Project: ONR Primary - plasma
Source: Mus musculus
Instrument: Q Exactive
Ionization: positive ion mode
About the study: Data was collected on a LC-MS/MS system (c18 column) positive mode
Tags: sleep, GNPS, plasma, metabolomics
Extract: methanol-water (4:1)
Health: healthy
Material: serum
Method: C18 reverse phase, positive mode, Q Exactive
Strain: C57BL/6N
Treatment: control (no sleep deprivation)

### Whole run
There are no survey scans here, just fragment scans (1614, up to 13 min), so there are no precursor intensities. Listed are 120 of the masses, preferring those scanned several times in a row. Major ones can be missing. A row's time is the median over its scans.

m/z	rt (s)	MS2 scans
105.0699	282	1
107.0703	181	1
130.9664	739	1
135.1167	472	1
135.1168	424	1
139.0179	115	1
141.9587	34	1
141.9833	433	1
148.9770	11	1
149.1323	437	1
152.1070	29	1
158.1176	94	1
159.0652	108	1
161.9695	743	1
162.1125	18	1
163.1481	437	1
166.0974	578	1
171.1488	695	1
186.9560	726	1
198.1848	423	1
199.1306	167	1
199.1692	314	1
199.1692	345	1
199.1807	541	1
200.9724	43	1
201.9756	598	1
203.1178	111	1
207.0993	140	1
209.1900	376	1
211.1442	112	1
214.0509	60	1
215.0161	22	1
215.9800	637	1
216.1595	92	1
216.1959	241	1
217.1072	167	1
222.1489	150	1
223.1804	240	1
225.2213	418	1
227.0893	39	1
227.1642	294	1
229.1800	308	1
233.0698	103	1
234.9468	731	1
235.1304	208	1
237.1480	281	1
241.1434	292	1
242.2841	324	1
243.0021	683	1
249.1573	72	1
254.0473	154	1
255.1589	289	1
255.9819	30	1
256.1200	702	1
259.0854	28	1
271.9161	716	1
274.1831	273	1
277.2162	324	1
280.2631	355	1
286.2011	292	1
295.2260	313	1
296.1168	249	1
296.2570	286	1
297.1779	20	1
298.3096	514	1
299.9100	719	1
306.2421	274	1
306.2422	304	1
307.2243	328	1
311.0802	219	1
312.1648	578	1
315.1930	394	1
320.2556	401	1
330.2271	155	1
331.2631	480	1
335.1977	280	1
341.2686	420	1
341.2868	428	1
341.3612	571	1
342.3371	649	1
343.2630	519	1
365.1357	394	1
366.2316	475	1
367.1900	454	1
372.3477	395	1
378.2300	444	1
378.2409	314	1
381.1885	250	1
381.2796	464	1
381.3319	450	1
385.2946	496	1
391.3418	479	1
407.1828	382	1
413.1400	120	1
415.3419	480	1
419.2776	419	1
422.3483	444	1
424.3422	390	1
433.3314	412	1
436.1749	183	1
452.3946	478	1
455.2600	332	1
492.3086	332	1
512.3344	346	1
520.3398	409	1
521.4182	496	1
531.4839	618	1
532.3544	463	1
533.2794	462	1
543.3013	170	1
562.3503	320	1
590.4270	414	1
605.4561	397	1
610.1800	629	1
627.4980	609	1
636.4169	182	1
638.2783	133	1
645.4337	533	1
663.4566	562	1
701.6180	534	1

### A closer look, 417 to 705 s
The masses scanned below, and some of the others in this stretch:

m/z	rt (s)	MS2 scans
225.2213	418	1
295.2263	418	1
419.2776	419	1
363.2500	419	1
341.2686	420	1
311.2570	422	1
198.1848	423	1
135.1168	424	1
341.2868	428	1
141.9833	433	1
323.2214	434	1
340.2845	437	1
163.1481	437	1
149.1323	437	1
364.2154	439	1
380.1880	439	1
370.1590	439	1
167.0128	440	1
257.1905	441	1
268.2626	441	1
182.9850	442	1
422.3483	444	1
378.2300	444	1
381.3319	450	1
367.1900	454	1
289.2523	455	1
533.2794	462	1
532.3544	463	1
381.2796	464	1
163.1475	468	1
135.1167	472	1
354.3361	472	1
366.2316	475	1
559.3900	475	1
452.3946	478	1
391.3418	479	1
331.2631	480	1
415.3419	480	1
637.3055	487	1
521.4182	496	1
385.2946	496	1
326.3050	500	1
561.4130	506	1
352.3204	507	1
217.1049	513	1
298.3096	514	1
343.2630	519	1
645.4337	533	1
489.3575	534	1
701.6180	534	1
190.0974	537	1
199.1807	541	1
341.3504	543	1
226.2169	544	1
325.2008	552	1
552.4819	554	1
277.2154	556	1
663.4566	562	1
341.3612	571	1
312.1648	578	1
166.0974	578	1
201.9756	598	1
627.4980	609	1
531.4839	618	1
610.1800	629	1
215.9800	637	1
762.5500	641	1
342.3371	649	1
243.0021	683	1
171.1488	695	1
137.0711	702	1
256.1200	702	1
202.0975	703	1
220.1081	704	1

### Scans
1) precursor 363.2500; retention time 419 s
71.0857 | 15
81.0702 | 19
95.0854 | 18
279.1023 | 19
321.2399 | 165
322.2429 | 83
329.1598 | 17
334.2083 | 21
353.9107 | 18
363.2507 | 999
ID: The ion is C20H36NaO4+. Another ion of the same compound would help confirm this.
Assigned peaks:
  71.0857 C5H11+
  81.0702 C6H9+
  95.0854 C7H11+
  321.2399 C18H34NaO3+ loss of C2H2O
  363.2507 C20H36NaO4+ precursor

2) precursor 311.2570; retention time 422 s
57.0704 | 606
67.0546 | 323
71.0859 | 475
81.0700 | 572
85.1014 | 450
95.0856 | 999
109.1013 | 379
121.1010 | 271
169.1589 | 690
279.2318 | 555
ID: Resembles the [M+H-H2O]+ spectrum of 8-hydroxy-8-(3-octyloxiran-2-yl)octanoic acid (CCCCCCCCC1OC1C(O)CCCCCCC(=O)O, m/z 297.2424); the precursor differs by +CH2. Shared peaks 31, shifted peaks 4. Ion formula C19H35O3+. Reads as one more CH2 (methylated form or homolog). The link is tentative.
Assigned peaks:
  57.0704 C4H9+
  67.0546 C5H7+
  71.0859 C5H11+
  81.0700 C6H9+
  85.1014 C6H13+
  95.0856 C7H11+
  109.1013 C8H13+
  121.1010 C9H13+
  169.1589 C11H21O+
  279.2318 C18H31O2+ loss of CH4O

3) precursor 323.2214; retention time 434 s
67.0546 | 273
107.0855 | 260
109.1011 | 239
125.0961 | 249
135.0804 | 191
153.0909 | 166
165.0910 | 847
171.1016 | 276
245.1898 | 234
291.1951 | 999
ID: The ion is C19H31O4+.
Assigned peaks:
  67.0546 C5H7+
  107.0855 C8H11+
  109.1011 C8H13+
  125.0961 C8H13O+
  135.0804 C9H11O+
  153.0909 C9H13O2+
  165.0910 C10H13O2+
  171.1016 C9H15O3+
  245.1898 C17H25O+ loss of C2H6O3
  291.1951 C18H27O3+ loss of CH4O

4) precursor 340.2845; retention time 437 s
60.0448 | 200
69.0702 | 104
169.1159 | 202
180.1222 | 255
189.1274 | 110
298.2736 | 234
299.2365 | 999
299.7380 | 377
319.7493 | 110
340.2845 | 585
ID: Ion formula probably C20H38NO3+. Some main peaks are unassigned, so the spectrum may be mixed.

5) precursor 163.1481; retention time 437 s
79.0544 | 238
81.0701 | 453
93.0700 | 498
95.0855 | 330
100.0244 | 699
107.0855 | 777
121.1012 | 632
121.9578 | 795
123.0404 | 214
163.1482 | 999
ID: The ion is C12H19+.
Assigned peaks:
  79.0544 C6H7+ loss of C6H12
  81.0701 C6H9+ loss of C6H10
  93.0700 C7H9+ loss of C5H10
  95.0855 C7H11+ loss of C5H8
  107.0855 C8H11+ loss of C4H8
  121.1012 C9H13+ loss of C3H6
  163.1482 C12H19+ precursor

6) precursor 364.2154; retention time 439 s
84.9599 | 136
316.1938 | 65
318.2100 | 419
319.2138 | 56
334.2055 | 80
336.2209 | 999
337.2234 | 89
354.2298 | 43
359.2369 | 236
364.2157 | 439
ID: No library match. Ranked ion formulas (unconfirmed): C17H34NO5S+ 0.51. Top candidate: [M+H]+ of C17H33NO5S. Assuming C17H34NO5S+: assigned product ions: 336.2209 C16H34NO4S+, 334.2055 C16H32NO4S+, 318.2100 C16H32NO3S+, 316.1938 C16H30NO3S+. Losses from the precursor: CO to 336.2209, CH2O2 to 318.2100.

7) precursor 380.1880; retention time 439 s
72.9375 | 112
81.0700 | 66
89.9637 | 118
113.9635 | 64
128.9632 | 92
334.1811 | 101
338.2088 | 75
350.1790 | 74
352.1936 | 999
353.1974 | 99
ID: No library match. No confident formula. Losses from the precursor: CO to 352.1936. Fragments with one fitting formula: 81.0700 C6H9+.

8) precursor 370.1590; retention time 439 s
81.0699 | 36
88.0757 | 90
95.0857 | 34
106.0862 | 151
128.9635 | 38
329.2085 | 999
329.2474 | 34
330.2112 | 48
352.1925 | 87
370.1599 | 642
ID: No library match. No confident formula. Fragments with one fitting formula: 106.0862 C4H12NO2+, 88.0757 C4H10NO+.

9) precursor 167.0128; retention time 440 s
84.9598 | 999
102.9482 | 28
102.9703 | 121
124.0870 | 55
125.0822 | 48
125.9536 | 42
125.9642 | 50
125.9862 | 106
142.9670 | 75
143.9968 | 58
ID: Likely inorganic or metal-containing ion.

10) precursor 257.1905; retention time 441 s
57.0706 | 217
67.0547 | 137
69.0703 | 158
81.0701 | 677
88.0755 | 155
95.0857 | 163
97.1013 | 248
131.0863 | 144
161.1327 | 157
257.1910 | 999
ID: Ion formula probably C18H25O+.
Assigned peaks:
  57.0706 C4H9+
  67.0547 C5H7+
  69.0703 C5H9+
  81.0701 C6H9+
  95.0857 C7H11+
  97.1013 C7H13+
  131.0863 C10H11+
  161.1327 C12H17+ loss of C6H8O
  257.1910 C18H25O+ precursor

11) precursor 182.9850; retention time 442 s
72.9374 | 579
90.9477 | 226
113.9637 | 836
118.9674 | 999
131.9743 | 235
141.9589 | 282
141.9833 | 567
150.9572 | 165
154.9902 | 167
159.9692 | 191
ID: Likely inorganic or metal-containing ion.

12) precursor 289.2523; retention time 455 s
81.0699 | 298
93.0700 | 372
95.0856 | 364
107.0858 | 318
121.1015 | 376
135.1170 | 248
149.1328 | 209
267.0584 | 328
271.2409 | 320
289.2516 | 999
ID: The ion is C20H33O+. Class: Fatty Acyls.
Assigned peaks:
  81.0699 C6H9+
  93.0700 C7H9+
  95.0856 C7H11+
  107.0858 C8H11+
  121.1015 C9H13+
  135.1170 C10H15+
  149.1328 C11H17+
  289.2516 C20H33O+ precursor

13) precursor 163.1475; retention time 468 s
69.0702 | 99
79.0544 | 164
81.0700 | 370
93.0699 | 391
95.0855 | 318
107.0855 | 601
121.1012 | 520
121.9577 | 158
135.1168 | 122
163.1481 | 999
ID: The ion is C12H19+.
Assigned peaks:
  69.0702 C5H9+ loss of C7H10
  79.0544 C6H7+ loss of C6H12
  81.0700 C6H9+ loss of C6H10
  93.0699 C7H9+ loss of C5H10
  95.0855 C7H11+ loss of C5H8
  107.0855 C8H11+ loss of C4H8
  121.1012 C9H13+ loss of C3H6
  135.1168 C10H15+ loss of C2H4
  163.1481 C12H19+ precursor

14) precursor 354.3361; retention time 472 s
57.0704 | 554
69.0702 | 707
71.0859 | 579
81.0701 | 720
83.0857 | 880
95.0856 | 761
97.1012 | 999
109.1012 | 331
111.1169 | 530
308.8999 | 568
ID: The ion is C22H44NO2+.
Assigned peaks:
  57.0704 C4H9+
  69.0702 C5H9+
  71.0859 C5H11+
  81.0701 C6H9+
  83.0857 C6H11+
  95.0856 C7H11+
  97.1012 C7H13+
  109.1012 C8H13+
  111.1169 C8H15+

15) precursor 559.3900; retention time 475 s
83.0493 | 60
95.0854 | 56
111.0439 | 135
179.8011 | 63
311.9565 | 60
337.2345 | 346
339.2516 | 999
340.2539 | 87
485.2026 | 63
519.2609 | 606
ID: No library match. No confident formula. Fragments with one fitting formula: 111.0439 C6H7O2+, 95.0854 C7H11+, 83.0493 C5H7O+.

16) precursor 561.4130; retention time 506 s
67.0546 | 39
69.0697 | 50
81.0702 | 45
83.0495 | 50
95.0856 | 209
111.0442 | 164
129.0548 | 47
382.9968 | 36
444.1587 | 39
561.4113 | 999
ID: Ion formula probably C32H58NaO6+. This scan alone may not settle the call.
Assigned peaks:
  67.0546 C5H7+
  69.0697 C5H9+
  81.0702 C6H9+
  83.0495 C5H7O+
  95.0856 C7H11+
  111.0442 C6H7O2+
  129.0548 C6H9O3+
  561.4113 C32H58NaO6+ precursor

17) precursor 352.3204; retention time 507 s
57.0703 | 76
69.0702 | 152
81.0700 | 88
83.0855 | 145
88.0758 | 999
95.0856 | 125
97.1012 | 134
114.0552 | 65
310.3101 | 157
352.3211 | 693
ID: The ion is C22H42NO2+.
Assigned peaks:
  57.0703 C4H9+
  69.0702 C5H9+
  81.0700 C6H9+
  83.0855 C6H11+
  88.0758 C4H10NO+
  95.0856 C7H11+
  97.1012 C7H13+
  114.0552 C5H8NO2+
  310.3101 C20H40NO+ loss of C2H2O
  352.3211 C22H42NO2+ precursor

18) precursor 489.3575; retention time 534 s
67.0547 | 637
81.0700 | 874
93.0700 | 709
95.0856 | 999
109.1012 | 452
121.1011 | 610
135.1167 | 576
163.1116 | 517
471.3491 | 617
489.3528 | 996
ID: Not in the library, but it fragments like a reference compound (CC(C(O)C=CC(C)(C)O)C1CCC2(C)C3C(=O)C=C4C(CCC(O)C4(C)C)C3(C)CCC12C) offset by +15.9949 = +O. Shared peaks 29, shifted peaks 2. Formula C30H48O5, [M+H]+. Treat the relationship as a lead only.
Assigned peaks:
  67.0547 C5H7+
  81.0700 C6H9+
  93.0700 C7H9+
  95.0856 C7H11+
  109.1012 C8H13+
  121.1011 C9H13+
  135.1167 C10H15+
  163.1116 C11H15O+
  489.3528 C30H49O5+ precursor

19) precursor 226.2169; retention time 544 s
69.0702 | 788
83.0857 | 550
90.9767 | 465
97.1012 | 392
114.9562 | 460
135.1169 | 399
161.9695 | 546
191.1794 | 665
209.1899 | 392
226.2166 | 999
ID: The ion is C14H28NO+.
Assigned peaks:
  69.0702 C5H9+
  83.0857 C6H11+
  97.1012 C7H13+
  191.1794 C14H23+ loss of H2O + NH3
  209.1899 C14H25O+ loss of NH3
  226.2166 C14H28NO+ precursor

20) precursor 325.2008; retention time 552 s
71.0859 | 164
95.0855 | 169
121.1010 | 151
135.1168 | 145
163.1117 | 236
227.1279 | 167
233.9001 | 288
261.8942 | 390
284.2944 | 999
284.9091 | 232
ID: Ion formula probably C18H29O5+. Another ion of the same compound would help confirm this. Some main peaks are unassigned, so the spectrum may be mixed.

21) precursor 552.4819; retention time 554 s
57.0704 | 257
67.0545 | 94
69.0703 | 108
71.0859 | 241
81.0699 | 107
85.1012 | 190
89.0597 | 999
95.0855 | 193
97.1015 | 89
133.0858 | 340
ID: C30H66NO7+; most likely C30H62O7 as [M+NH4]+. No structure assigned.
Assigned peaks:
  57.0704 C4H9+
  67.0545 C5H7+
  69.0703 C5H9+
  71.0859 C5H11+
  81.0699 C6H9+
  85.1012 C6H13+
  95.0855 C7H11+
  97.1015 C7H13+
Structure candidates for C30H62O7 [M+NH4]+, most likely first:
  CCCCCCCCCCCCCCCCCCOCCOCCOCCOCCOCCOCCO (62%)
  something else (38%)

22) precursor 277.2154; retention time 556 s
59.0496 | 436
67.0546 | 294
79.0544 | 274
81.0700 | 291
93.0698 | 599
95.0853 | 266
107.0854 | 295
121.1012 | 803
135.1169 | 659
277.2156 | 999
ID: C18H30O3, [M+H-H2O]+: FA 18:3;O or an isomer (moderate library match).
Assigned peaks:
  67.0546 C5H7+
  79.0544 C6H7+
  81.0700 C6H9+
  93.0698 C7H9+
  95.0853 C7H11+
  107.0854 C8H11+
  121.1012 C9H13+
  135.1169 C10H15+
  277.2156 C18H29O2+ precursor

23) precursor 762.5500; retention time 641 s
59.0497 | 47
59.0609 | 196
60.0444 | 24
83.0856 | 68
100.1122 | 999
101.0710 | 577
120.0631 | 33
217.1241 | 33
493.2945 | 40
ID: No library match. No confident formula. Fragments with one fitting formula: 101.0710 C4H9N2O+, 100.1122 C6H14N+, 83.0856 C6H11+, 59.0609 C2H7N2+.

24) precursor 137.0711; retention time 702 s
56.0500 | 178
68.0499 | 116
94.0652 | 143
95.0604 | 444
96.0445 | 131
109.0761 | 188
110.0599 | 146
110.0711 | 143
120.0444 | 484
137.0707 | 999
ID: The ion is C7H9N2O+.
Assigned peaks:
  56.0500 C3H6N+ loss of C4H3NO
  68.0499 C4H6N+ loss of C3H3NO
  94.0652 C6H8N+ loss of HNCO
  95.0604 C5H7N2+ loss of C2H2O
  96.0445 C5H6NO+ loss of C2H3N
  109.0761 C6H9N2+ loss of CO
  110.0599 C6H8NO+ loss of HCN
  120.0444 C7H6NO+ loss of NH3
  137.0707 C7H9N2O+ precursor

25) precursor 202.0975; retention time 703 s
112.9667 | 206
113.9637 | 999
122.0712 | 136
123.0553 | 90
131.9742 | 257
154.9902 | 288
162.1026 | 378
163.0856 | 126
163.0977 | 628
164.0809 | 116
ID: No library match. No confident formula. Fragments with one fitting formula: 162.1026 C9H12N3+, 123.0553 C6H7N2O+, 122.0712 C6H8N3+.

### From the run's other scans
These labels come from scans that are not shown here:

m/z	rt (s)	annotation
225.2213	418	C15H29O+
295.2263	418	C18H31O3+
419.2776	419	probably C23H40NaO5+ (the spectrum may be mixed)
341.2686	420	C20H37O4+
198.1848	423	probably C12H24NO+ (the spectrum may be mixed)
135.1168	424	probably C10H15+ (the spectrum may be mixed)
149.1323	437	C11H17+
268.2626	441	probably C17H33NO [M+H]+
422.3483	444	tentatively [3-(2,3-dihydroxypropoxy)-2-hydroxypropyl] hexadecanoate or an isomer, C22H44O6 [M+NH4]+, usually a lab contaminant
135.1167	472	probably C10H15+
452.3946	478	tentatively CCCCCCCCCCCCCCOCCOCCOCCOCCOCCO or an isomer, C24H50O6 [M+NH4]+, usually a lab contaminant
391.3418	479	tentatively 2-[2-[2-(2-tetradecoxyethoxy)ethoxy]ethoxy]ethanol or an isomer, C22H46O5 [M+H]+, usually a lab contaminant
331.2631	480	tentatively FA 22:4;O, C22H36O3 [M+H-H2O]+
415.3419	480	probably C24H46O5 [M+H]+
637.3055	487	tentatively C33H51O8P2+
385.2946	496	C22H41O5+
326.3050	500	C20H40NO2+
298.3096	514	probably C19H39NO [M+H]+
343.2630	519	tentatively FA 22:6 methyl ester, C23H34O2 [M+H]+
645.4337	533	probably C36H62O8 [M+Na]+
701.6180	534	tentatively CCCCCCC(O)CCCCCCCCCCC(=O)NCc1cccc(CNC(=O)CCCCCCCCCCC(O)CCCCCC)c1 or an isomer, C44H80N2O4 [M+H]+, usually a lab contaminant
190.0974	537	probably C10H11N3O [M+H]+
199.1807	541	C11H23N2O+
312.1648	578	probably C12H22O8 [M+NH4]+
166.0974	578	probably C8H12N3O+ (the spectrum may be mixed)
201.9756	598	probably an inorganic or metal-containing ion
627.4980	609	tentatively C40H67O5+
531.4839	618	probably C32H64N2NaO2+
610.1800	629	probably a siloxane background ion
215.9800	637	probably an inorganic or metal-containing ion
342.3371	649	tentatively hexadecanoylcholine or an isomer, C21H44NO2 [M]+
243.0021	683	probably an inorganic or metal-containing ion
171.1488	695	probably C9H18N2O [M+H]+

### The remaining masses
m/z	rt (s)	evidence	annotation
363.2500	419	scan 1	probably C20H36NaO4+
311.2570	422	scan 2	C19H35O3+
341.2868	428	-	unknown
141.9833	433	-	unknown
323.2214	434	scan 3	C19H31O4+
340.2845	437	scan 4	tentatively C20H38NO3+ (the spectrum may be mixed)
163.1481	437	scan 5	C12H19+
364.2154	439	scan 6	unknown
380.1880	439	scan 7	unknown
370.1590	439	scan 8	unknown
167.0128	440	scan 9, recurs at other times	probably an inorganic or metal-containing ion (perhaps background, or a peak's tail)
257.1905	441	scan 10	tentatively C18H25O+
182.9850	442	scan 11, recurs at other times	probably an inorganic or metal-containing ion (perhaps background, or a peak's tail)
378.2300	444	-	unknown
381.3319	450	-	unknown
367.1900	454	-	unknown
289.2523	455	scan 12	C20H33O+
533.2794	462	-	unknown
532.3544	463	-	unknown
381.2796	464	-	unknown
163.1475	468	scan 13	C12H19+
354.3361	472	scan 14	C22H44NO2+
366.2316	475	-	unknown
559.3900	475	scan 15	unknown
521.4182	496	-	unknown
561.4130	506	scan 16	tentatively C32H58NaO6+
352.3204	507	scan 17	C22H42NO2+
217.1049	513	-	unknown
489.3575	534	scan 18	probably C30H48O5 [M+H]+
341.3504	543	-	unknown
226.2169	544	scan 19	C14H28NO+
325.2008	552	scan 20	tentatively C18H29O5+ (the spectrum may be mixed)
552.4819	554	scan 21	probably C30H62O7 [M+NH4]+
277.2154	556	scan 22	tentatively FA 18:3;O or an isomer, C18H30O3 [M+H-H2O]+
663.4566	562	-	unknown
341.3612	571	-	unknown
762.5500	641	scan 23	unknown
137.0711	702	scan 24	C7H9N2O+
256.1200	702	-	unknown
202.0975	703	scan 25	unknown
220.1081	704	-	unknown